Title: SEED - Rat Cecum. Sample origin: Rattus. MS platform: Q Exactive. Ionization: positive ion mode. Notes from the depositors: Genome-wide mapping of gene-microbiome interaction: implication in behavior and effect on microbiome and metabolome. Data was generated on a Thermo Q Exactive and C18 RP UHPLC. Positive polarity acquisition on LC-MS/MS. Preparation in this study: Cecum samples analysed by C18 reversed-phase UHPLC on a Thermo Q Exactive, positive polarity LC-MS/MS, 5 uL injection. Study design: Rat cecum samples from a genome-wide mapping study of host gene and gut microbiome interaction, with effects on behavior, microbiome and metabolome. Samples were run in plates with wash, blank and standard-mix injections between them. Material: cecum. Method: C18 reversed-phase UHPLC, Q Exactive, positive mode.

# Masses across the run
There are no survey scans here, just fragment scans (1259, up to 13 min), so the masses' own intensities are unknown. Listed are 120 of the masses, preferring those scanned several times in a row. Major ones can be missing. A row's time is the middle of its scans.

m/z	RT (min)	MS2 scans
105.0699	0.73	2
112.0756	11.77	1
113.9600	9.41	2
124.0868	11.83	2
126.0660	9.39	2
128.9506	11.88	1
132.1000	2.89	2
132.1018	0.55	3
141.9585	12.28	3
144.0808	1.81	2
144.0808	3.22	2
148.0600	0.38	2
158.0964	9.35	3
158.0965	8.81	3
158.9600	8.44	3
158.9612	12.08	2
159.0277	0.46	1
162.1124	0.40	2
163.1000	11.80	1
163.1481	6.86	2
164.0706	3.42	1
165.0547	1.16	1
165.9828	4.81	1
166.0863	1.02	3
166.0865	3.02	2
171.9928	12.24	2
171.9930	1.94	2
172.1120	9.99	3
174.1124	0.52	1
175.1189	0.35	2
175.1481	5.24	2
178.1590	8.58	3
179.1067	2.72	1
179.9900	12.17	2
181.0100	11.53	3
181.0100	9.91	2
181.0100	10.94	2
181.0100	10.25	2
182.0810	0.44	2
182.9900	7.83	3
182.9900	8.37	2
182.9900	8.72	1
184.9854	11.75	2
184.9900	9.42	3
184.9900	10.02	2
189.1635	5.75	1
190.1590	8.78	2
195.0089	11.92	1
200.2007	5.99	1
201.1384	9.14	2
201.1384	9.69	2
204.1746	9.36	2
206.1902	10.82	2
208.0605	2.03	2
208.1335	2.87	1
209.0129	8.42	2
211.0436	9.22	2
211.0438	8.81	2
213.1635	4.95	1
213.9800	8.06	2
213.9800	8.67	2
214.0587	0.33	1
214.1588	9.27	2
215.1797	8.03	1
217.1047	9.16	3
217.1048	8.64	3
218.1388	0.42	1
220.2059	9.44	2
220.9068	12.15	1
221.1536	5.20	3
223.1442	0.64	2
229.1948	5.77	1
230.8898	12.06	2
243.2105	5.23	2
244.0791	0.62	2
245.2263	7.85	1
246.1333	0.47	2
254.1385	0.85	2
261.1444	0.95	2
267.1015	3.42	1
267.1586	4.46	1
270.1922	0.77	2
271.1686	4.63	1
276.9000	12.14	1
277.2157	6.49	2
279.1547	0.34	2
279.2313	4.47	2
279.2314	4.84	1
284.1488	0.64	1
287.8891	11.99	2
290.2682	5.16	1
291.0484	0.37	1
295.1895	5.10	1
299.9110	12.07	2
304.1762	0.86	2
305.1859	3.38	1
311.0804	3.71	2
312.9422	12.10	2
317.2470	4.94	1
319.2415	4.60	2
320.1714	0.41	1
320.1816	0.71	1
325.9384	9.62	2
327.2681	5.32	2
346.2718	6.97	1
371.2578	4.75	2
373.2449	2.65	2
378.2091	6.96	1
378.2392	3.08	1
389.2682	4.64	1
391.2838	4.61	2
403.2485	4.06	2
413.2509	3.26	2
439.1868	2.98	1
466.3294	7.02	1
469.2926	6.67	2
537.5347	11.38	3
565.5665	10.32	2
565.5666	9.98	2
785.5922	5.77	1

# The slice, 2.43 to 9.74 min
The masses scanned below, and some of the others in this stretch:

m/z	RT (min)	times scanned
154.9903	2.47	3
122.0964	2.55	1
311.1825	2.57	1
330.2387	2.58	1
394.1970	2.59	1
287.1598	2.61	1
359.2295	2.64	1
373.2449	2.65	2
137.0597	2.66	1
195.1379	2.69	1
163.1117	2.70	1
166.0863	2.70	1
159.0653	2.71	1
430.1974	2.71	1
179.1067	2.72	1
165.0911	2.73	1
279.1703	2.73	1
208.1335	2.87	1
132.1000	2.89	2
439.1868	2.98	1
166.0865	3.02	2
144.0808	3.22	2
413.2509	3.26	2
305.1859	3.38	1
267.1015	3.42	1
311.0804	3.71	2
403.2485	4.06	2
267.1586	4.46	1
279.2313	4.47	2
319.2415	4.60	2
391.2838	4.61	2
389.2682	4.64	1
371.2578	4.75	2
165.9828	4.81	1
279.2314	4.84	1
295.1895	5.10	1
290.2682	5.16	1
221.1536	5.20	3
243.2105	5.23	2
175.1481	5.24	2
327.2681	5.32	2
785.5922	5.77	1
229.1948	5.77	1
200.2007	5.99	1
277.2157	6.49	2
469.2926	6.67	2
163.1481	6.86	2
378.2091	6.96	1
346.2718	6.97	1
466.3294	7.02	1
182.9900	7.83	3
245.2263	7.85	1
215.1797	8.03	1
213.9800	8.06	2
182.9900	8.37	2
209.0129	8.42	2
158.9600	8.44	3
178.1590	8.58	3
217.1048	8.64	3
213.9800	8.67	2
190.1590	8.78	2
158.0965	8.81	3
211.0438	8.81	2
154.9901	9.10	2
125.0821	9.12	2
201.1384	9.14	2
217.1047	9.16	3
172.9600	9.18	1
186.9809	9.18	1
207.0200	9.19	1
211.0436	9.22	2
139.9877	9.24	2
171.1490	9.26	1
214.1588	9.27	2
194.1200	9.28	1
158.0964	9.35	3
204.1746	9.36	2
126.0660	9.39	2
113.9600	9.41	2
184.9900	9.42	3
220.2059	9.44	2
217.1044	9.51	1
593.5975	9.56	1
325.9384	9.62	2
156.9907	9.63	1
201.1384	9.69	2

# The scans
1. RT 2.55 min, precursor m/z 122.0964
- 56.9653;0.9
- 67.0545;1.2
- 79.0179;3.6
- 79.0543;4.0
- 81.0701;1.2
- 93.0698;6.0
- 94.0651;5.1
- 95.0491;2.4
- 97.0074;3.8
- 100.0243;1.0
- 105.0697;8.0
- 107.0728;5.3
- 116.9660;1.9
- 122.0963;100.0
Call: Ion C8H12N+, likely [M+H]+ of C8H11N; structure open. A better scan would help confirm this. Estimated probability 0.81.
Peaks: 122.0963 C8H12N+ precursor; 107.0728 C7H9N+•; 105.0697 C8H9+ loss of NH3; 94.0651 C6H8N+ loss of C2H4; 93.0698 C7H9+ loss of CH3N; 81.0701 C6H9+ loss of C2H3N; 79.0543 C6H7+ loss of C2H5N; 67.0545 C5H7+ loss of C3H5N
Chance of each structure for C8H11N [M+H]+: Phenethylamine, NCCc1ccccc1: 0.13; 2,6-Xylidine, Cc1cccc(C)c1N: 0.05; none of these: 0.82

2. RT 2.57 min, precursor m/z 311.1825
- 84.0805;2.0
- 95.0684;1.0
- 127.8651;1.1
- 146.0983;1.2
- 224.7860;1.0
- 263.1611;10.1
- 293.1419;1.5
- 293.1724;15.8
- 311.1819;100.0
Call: Mass differences fit H2O to 293.1724. By mass alone: 84.0805 C5H10N+.

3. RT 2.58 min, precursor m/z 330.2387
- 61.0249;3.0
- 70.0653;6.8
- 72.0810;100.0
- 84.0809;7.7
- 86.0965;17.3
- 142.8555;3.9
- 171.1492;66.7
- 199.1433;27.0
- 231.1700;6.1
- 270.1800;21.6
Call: Ion C16H32N3O4+, likely [M+H]+ of C16H31N3O4; structure open. Estimated probability 0.98.
Peaks: 231.1700 C11H23N2O3+ loss of C5H9NO; 199.1433 C10H19N2O2+ loss of C6H13NO2; 171.1492 C9H19N2O+ loss of C7H13NO3; 86.0965 C5H12N+; 84.0809 C5H10N+; 72.0810 C4H10N+; 70.0653 C4H8N+
Chance of each structure for C16H31N3O4 [M+H]+: Val-Val-Leu, CC(C)CC(NC(=O)C(NC(=O)C(N)C(C)C)C(C)C)C(=O)O: 0.29; Val-Val-Ile, CCC(C)C(NC(=O)C(NC(=O)C(N)C(C)C)C(C)C)C(=O)O: 0.18; none of these: 0.53

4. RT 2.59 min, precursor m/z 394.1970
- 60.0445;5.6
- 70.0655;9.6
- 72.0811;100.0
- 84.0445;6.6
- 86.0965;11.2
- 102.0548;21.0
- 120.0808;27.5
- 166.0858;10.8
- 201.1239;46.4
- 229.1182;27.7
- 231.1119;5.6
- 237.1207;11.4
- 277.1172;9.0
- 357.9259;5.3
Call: [M+H]+ of C19H27N3O6; a weak lead is Val-Glu-Phe, CC(C)C(N)C(=O)NC(CCC(=O)O)C(=O)NC(Cc1ccccc1)C(=O)O or something close to it. Estimated probability 0.70. Likely class: Carboxylic acids and derivatives.
Peaks: 277.1172 C14H17N2O4+ loss of C5H11NO2; 231.1119 C13H15N2O2+ loss of C6H13NO4; 229.1182 C10H17N2O4+ loss of C9H11NO2; 201.1239 C9H17N2O3+ loss of C10H11NO3; 166.0858 C9H12NO2+; 120.0808 C8H10N+; 102.0548 C4H8NO2+; 86.0965 C5H12N+; 84.0445 C4H6NO+; 72.0811 C4H10N+; 70.0655 C4H8N+; 60.0445 C2H6NO+

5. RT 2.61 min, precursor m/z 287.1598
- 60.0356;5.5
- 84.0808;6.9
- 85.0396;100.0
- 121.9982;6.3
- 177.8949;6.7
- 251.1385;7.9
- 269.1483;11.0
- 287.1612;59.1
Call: Ion C13H23N2O5+, likely [M+H]+ of C13H22N2O5; structure open. Estimated probability 0.81.
Peaks: 287.1612 C13H23N2O5+ precursor; 251.1385 C13H19N2O3+ loss of 2 H2O; 85.0396 C3H5N2O+; 84.0808 C5H10N+
Chance of each structure for C13H22N2O5 [M+H]+: O=C(O)CCCCCCCC(C(=O)O)C1CNC(=O)N1 (in silico): 0.13; none of these: 0.87

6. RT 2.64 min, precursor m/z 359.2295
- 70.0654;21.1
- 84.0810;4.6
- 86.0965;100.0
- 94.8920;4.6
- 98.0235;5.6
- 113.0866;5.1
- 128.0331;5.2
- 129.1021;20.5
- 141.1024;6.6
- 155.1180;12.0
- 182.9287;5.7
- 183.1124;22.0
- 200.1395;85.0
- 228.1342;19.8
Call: [M+H]+ of C16H30N4O5; a weak lead is Asn-Leu-Ile, CCC(C)C(NC(=O)C(CC(C)C)NC(=O)C(N)CC(N)=O)C(=O)O or something close to it. Estimated probability 0.52.
Peaks: 228.1342 C10H18N3O3+ loss of C6H13NO2; 200.1395 C9H18N3O2+ loss of C7H13NO3; 183.1124 C9H15N2O2+ loss of C7H16N2O3; 155.1180 C8H15N2O+; 141.1024 C7H13N2O+; 129.1021 C6H13N2O+; 98.0235 C4H4NO2+; 86.0965 C5H12N+; 84.0810 C5H10N+; 70.0654 C4H8N+

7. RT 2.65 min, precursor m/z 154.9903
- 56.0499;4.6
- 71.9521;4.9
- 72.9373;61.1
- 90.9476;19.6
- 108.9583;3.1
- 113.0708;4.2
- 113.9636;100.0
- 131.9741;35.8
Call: Reads as inorganic or metal-containing ion. Estimated probability 0.80.

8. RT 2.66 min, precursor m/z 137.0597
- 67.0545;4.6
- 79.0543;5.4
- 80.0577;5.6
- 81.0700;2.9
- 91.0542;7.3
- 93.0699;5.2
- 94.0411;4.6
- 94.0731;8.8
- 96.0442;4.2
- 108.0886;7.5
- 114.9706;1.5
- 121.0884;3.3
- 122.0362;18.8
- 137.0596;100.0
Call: Best ion formula, uncertain: C8H9O2+. Estimated probability 0.79.
Peaks: 137.0596 C8H9O2+ precursor; 122.0362 C7H6O2+•; 94.0411 C6H6O+•; 93.0699 C7H9+ loss of CO2; 91.0542 C7H7+ loss of CH2O2; 81.0700 C6H9+ loss of C2O2; 79.0543 C6H7+ loss of C2H2O2; 67.0545 C5H7+ loss of C3H2O2

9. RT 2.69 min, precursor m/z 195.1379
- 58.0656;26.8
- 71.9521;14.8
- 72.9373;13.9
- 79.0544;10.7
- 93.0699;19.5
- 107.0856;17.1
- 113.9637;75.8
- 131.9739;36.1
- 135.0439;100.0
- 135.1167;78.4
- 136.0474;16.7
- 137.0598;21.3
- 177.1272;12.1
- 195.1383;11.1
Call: Ion C12H19O2+, likely [M+H]+ of C12H18O2; structure open.

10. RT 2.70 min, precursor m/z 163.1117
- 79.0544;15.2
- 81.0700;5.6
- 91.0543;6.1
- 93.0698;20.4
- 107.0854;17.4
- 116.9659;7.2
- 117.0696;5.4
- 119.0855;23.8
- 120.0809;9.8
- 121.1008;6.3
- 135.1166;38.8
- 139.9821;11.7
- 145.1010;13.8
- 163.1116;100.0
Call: Ranked ion formulas (unconfirmed): C11H15O+ 0.96. Under C11H15O+: peaks explained: 145.1010 C11H13+, 135.1166 C10H15+, 121.1008 C9H13+, 119.0855 C9H11+, 117.0696 C9H9+, 107.0854 C8H11+, 93.0698 C7H9+, 91.0543 C7H7+, 81.0700 C6H9+, 79.0544 C6H7+. Mass differences fit H2O to 145.1010, CO to 135.1166, C2H2O to 121.1008, C2H6O to 117.0696.

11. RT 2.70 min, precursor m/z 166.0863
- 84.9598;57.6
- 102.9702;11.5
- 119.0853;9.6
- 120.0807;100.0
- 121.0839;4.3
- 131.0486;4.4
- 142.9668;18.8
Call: [M+H]+ of C9H11NO2; best candidate, uncertain: Phenylalanine, NC(Cc1ccccc1)C(=O)O. Estimated probability 0.53.
Peaks: 131.0486 C9H7O+ loss of H2O + NH3; 120.0807 C8H10N+ loss of CH2O2
Chance of each structure for C9H11NO2 [M+H]+: Phenylalanine, NC(Cc1ccccc1)C(=O)O: 0.53; none of these: 0.47

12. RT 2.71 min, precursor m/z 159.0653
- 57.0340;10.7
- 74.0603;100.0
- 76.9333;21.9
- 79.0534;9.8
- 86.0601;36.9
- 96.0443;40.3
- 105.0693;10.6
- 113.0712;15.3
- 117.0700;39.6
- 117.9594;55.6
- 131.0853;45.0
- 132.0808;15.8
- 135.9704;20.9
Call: Best ion formula, uncertain: C7H11O4+. A better scan would help confirm this. Some main peaks are unassigned, so the spectrum may be mixed.

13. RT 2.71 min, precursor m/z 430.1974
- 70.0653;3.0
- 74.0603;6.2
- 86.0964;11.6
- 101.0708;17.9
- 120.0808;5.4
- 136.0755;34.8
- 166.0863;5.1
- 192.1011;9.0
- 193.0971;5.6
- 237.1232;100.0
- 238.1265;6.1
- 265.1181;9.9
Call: [M+H]+ of C22H27N3O6; probably Thr-Tyr-Phe, CC(O)C(N)C(=O)NC(Cc1ccc(O)cc1)C(=O)NC(Cc1ccccc1)C(=O)O or a near isomer. Estimated probability 0.74.
Peaks: 265.1181 C13H17N2O4+ loss of C9H11NO2; 237.1232 C12H17N2O3+ loss of C10H11NO3; 193.0971 C10H13N2O2+; 192.1011 C11H14NO2+; 166.0863 C9H12NO2+; 136.0755 C8H10NO+; 120.0808 C8H10N+; 101.0708 C4H9N2O+; 86.0964 C5H12N+; 74.0603 C3H8NO+

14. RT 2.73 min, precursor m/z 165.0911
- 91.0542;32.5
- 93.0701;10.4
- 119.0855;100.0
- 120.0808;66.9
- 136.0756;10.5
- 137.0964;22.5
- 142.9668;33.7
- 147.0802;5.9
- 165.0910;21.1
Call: Mass differences fit CO to 137.0964, CH2O2 to 119.0855. By mass alone: 137.0964 C9H13O+, 136.0756 C8H10NO+, 120.0808 C8H10N+, 119.0855 C9H11+, 93.0701 C7H9+, 91.0542 C7H7+. Possible markers: 120.0808 (phenylalanine immonium), 91.0542 (benzyl or tropylium).

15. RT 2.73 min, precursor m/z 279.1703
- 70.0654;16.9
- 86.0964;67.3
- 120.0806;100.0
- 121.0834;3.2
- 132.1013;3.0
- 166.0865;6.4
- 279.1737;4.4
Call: [M+H]+ of C15H22N2O3; a weak lead is H-Leu-Phe-OH, CC(C)CC(N)C(=O)NC(Cc1ccccc1)C(=O)O or something close to it. Estimated probability 0.52.
Peaks: 166.0865 C9H12NO2+ loss of C6H11NO; 120.0806 C8H10N+ loss of C7H13NO3; 86.0964 C5H12N+ loss of C10H11NO3; 70.0654 C4H8N+

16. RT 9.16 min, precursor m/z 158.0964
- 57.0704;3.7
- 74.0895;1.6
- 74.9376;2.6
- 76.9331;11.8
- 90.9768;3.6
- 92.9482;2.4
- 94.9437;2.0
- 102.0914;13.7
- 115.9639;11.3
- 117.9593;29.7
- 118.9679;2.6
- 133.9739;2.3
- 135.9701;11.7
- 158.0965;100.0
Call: Reads as inorganic or metal-containing ion. Estimated probability 0.80.

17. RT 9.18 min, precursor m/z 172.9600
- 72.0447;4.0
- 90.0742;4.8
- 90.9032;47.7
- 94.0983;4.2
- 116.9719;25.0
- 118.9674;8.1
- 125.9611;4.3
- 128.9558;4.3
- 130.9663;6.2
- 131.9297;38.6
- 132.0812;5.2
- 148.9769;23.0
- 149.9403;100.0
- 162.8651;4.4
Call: Reads as inorganic or metal-containing ion. Estimated probability 0.80.

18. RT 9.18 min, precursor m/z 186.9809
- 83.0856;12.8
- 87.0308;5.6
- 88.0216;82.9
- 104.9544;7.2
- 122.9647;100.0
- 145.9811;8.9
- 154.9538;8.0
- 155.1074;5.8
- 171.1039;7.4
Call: Mass differences fit CH2O2 + H2O to 122.9647.

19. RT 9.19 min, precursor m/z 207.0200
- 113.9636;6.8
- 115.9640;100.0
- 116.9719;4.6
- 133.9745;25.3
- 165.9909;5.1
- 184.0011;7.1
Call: Reads as inorganic or metal-containing ion. A better scan would help confirm this. Estimated probability 0.78.

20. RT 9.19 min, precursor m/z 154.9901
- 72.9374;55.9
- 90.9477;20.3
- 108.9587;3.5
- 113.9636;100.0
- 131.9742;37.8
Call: Reads as inorganic or metal-containing ion. Estimated probability 0.80.

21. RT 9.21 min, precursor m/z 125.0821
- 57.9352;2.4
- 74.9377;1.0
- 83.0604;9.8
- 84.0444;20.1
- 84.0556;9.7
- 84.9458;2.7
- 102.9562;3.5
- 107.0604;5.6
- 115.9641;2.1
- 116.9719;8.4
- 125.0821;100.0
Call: Best ion formula, uncertain: C5H9N4+.

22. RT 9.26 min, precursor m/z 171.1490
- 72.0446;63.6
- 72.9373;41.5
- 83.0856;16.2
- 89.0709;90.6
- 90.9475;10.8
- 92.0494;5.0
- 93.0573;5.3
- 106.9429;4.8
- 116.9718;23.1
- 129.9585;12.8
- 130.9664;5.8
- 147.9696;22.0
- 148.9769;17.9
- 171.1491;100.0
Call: [M+H]+ of C9H18N2O; best candidate, uncertain: 3-Cyclohexyl-1,1-dimethylurea, CN(C)C(=O)NC1CCCCC1. Estimated probability 0.59.
Peaks: 171.1491 C9H19N2O+ precursor; 92.0494 C6H6N+; 89.0709 C3H9N2O+ loss of C6H10; 83.0856 C6H11+ loss of C3H8N2O; 72.0446 C3H6NO+ loss of C6H13N
Chance of each structure for C9H18N2O [M+H]+: 3-Cyclohexyl-1,1-dimethylurea, CN(C)C(=O)NC1CCCCC1: 0.59; none of these: 0.41

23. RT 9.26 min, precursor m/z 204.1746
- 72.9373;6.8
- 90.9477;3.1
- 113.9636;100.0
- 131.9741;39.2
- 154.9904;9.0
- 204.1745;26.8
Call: Best ion formula, uncertain: C14H22N+. A better scan would help confirm this. Some main peaks are unassigned, so the spectrum may be mixed.

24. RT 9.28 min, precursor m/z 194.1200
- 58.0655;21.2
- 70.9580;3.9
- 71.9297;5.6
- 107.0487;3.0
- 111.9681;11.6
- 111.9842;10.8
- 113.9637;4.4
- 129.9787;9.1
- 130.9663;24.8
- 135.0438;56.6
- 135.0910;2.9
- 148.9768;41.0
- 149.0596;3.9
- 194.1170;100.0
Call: Ion C11H16NO2+, likely [M+H]+ of C11H15NO2; structure open.

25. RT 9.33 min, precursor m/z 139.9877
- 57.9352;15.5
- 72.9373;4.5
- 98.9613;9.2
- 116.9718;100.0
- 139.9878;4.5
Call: Reads as inorganic or metal-containing ion. A better scan would help confirm this. Estimated probability 0.78.

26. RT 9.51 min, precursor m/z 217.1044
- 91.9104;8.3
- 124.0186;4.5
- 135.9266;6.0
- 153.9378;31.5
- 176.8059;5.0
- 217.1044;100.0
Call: Reads as inorganic or metal-containing ion. A better scan would help confirm this. Estimated probability 0.78.

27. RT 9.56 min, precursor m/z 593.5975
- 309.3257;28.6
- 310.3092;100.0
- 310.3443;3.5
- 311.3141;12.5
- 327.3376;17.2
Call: [M+H]+ of C38H76N2O2; probably CCCCCCCCCCCCCCCCCC(=O)NCCNC(=O)CCCCCCCCCCCCCCCCC or a near isomer. Estimated probability 0.75. Likely class: Fatty Acyls.
Peaks: 327.3376 C20H43N2O+; 310.3092 C20H40NO+; 309.3257 C20H41N2+

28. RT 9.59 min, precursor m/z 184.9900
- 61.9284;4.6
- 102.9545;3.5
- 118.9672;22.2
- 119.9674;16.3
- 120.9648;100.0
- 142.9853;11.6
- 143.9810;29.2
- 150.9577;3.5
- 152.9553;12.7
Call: Reads as inorganic or metal-containing ion. Estimated probability 0.80.

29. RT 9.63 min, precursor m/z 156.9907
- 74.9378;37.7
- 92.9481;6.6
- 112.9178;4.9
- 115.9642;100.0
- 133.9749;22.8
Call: Reads as inorganic or metal-containing ion. Estimated probability 0.80.

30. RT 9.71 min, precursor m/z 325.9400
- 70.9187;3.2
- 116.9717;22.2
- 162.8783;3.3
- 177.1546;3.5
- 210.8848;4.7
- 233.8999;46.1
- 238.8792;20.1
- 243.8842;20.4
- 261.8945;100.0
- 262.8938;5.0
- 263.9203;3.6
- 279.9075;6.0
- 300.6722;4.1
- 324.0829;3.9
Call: Reads as inorganic or metal-containing ion. Estimated probability 0.80.

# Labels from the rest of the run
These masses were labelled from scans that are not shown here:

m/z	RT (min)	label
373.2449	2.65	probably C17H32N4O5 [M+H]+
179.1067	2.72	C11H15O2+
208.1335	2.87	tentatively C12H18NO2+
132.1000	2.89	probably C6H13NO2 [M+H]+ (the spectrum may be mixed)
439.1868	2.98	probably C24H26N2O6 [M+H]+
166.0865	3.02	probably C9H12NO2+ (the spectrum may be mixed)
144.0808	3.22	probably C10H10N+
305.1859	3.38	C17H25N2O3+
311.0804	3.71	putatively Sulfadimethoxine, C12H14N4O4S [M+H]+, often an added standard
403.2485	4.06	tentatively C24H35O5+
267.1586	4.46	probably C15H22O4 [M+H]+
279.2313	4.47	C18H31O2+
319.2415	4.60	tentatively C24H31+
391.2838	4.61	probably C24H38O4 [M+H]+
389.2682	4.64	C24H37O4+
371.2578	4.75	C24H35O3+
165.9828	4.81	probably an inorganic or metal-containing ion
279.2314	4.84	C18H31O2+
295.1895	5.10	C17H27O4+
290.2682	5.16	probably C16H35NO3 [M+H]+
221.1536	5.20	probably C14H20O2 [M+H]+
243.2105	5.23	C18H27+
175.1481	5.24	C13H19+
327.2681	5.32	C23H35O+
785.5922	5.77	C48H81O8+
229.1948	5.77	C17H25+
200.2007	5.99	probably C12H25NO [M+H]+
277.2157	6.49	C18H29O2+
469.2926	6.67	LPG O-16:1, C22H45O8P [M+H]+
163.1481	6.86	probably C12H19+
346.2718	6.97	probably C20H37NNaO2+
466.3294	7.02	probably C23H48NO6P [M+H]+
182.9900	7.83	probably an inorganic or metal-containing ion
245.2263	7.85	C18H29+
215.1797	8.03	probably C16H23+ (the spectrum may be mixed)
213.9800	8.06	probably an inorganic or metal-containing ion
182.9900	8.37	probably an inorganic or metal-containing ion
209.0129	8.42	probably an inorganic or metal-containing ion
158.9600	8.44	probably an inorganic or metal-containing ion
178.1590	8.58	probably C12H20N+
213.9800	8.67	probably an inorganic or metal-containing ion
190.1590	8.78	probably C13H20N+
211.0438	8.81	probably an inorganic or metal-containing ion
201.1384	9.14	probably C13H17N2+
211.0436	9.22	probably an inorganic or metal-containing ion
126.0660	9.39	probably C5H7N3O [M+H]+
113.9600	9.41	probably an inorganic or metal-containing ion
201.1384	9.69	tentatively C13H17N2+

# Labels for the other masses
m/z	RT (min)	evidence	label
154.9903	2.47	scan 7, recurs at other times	probably an inorganic or metal-containing ion (perhaps background, or a peak's tail)
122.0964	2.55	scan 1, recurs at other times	probably C8H11N [M+H]+ (perhaps background, or a peak's tail)
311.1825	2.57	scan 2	unknown
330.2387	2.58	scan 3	probably C16H31N3O4 [M+H]+
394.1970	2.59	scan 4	tentatively Val-Glu-Phe or an isomer, C19H27N3O6 [M+H]+
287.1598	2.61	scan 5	probably C13H22N2O5 [M+H]+
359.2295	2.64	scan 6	tentatively Asn-Leu-Ile or an isomer, C16H30N4O5 [M+H]+
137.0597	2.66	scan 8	tentatively C8H9O2+
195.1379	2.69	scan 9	probably C12H18O2 [M+H]+
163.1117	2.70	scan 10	unknown
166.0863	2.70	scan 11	tentatively Phenylalanine, C9H11NO2 [M+H]+
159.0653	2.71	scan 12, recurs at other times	tentatively C7H11O4+ (the spectrum may be mixed) (perhaps background, or a peak's tail)
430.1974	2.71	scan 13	likely Thr-Tyr-Phe or an isomer, C22H27N3O6 [M+H]+
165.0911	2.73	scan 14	unknown
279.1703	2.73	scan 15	tentatively H-Leu-Phe-OH or an isomer, C15H22N2O3 [M+H]+
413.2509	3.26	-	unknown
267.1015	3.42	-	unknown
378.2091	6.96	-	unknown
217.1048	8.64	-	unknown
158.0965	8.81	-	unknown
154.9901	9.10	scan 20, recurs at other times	probably an inorganic or metal-containing ion (perhaps background, or a peak's tail)
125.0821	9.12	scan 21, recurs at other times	tentatively C5H9N4+ (perhaps background, or a peak's tail)
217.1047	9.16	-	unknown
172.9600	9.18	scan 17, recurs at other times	probably an inorganic or metal-containing ion (perhaps background, or a peak's tail)
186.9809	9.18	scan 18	unknown
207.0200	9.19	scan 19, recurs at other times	probably an inorganic or metal-containing ion (perhaps background, or a peak's tail)
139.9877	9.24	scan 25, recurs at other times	probably an inorganic or metal-containing ion (perhaps background, or a peak's tail)
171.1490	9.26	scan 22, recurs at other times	tentatively 3-Cyclohexyl-1,1-dimethylurea, C9H18N2O [M+H]+ (perhaps background, or a peak's tail)
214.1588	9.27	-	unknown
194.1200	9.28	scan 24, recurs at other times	probably C11H15NO2 [M+H]+ (perhaps background, or a peak's tail)
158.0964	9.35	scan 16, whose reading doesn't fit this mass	unknown
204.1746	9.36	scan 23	tentatively C14H22N+ (the spectrum may be mixed)
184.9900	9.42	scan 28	probably an inorganic or metal-containing ion
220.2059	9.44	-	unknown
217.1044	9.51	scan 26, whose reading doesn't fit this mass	unknown
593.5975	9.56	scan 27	likely CCCCCCCCCCCCCCCCCC(=O)NCCNC(=O)CCCCCCCCCCCCCCCCC or an isomer, C38H76N2O2 [M+H]+, usually a lab contaminant
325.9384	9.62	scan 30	probably an inorganic or metal-containing ion
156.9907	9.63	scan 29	probably an inorganic or metal-containing ion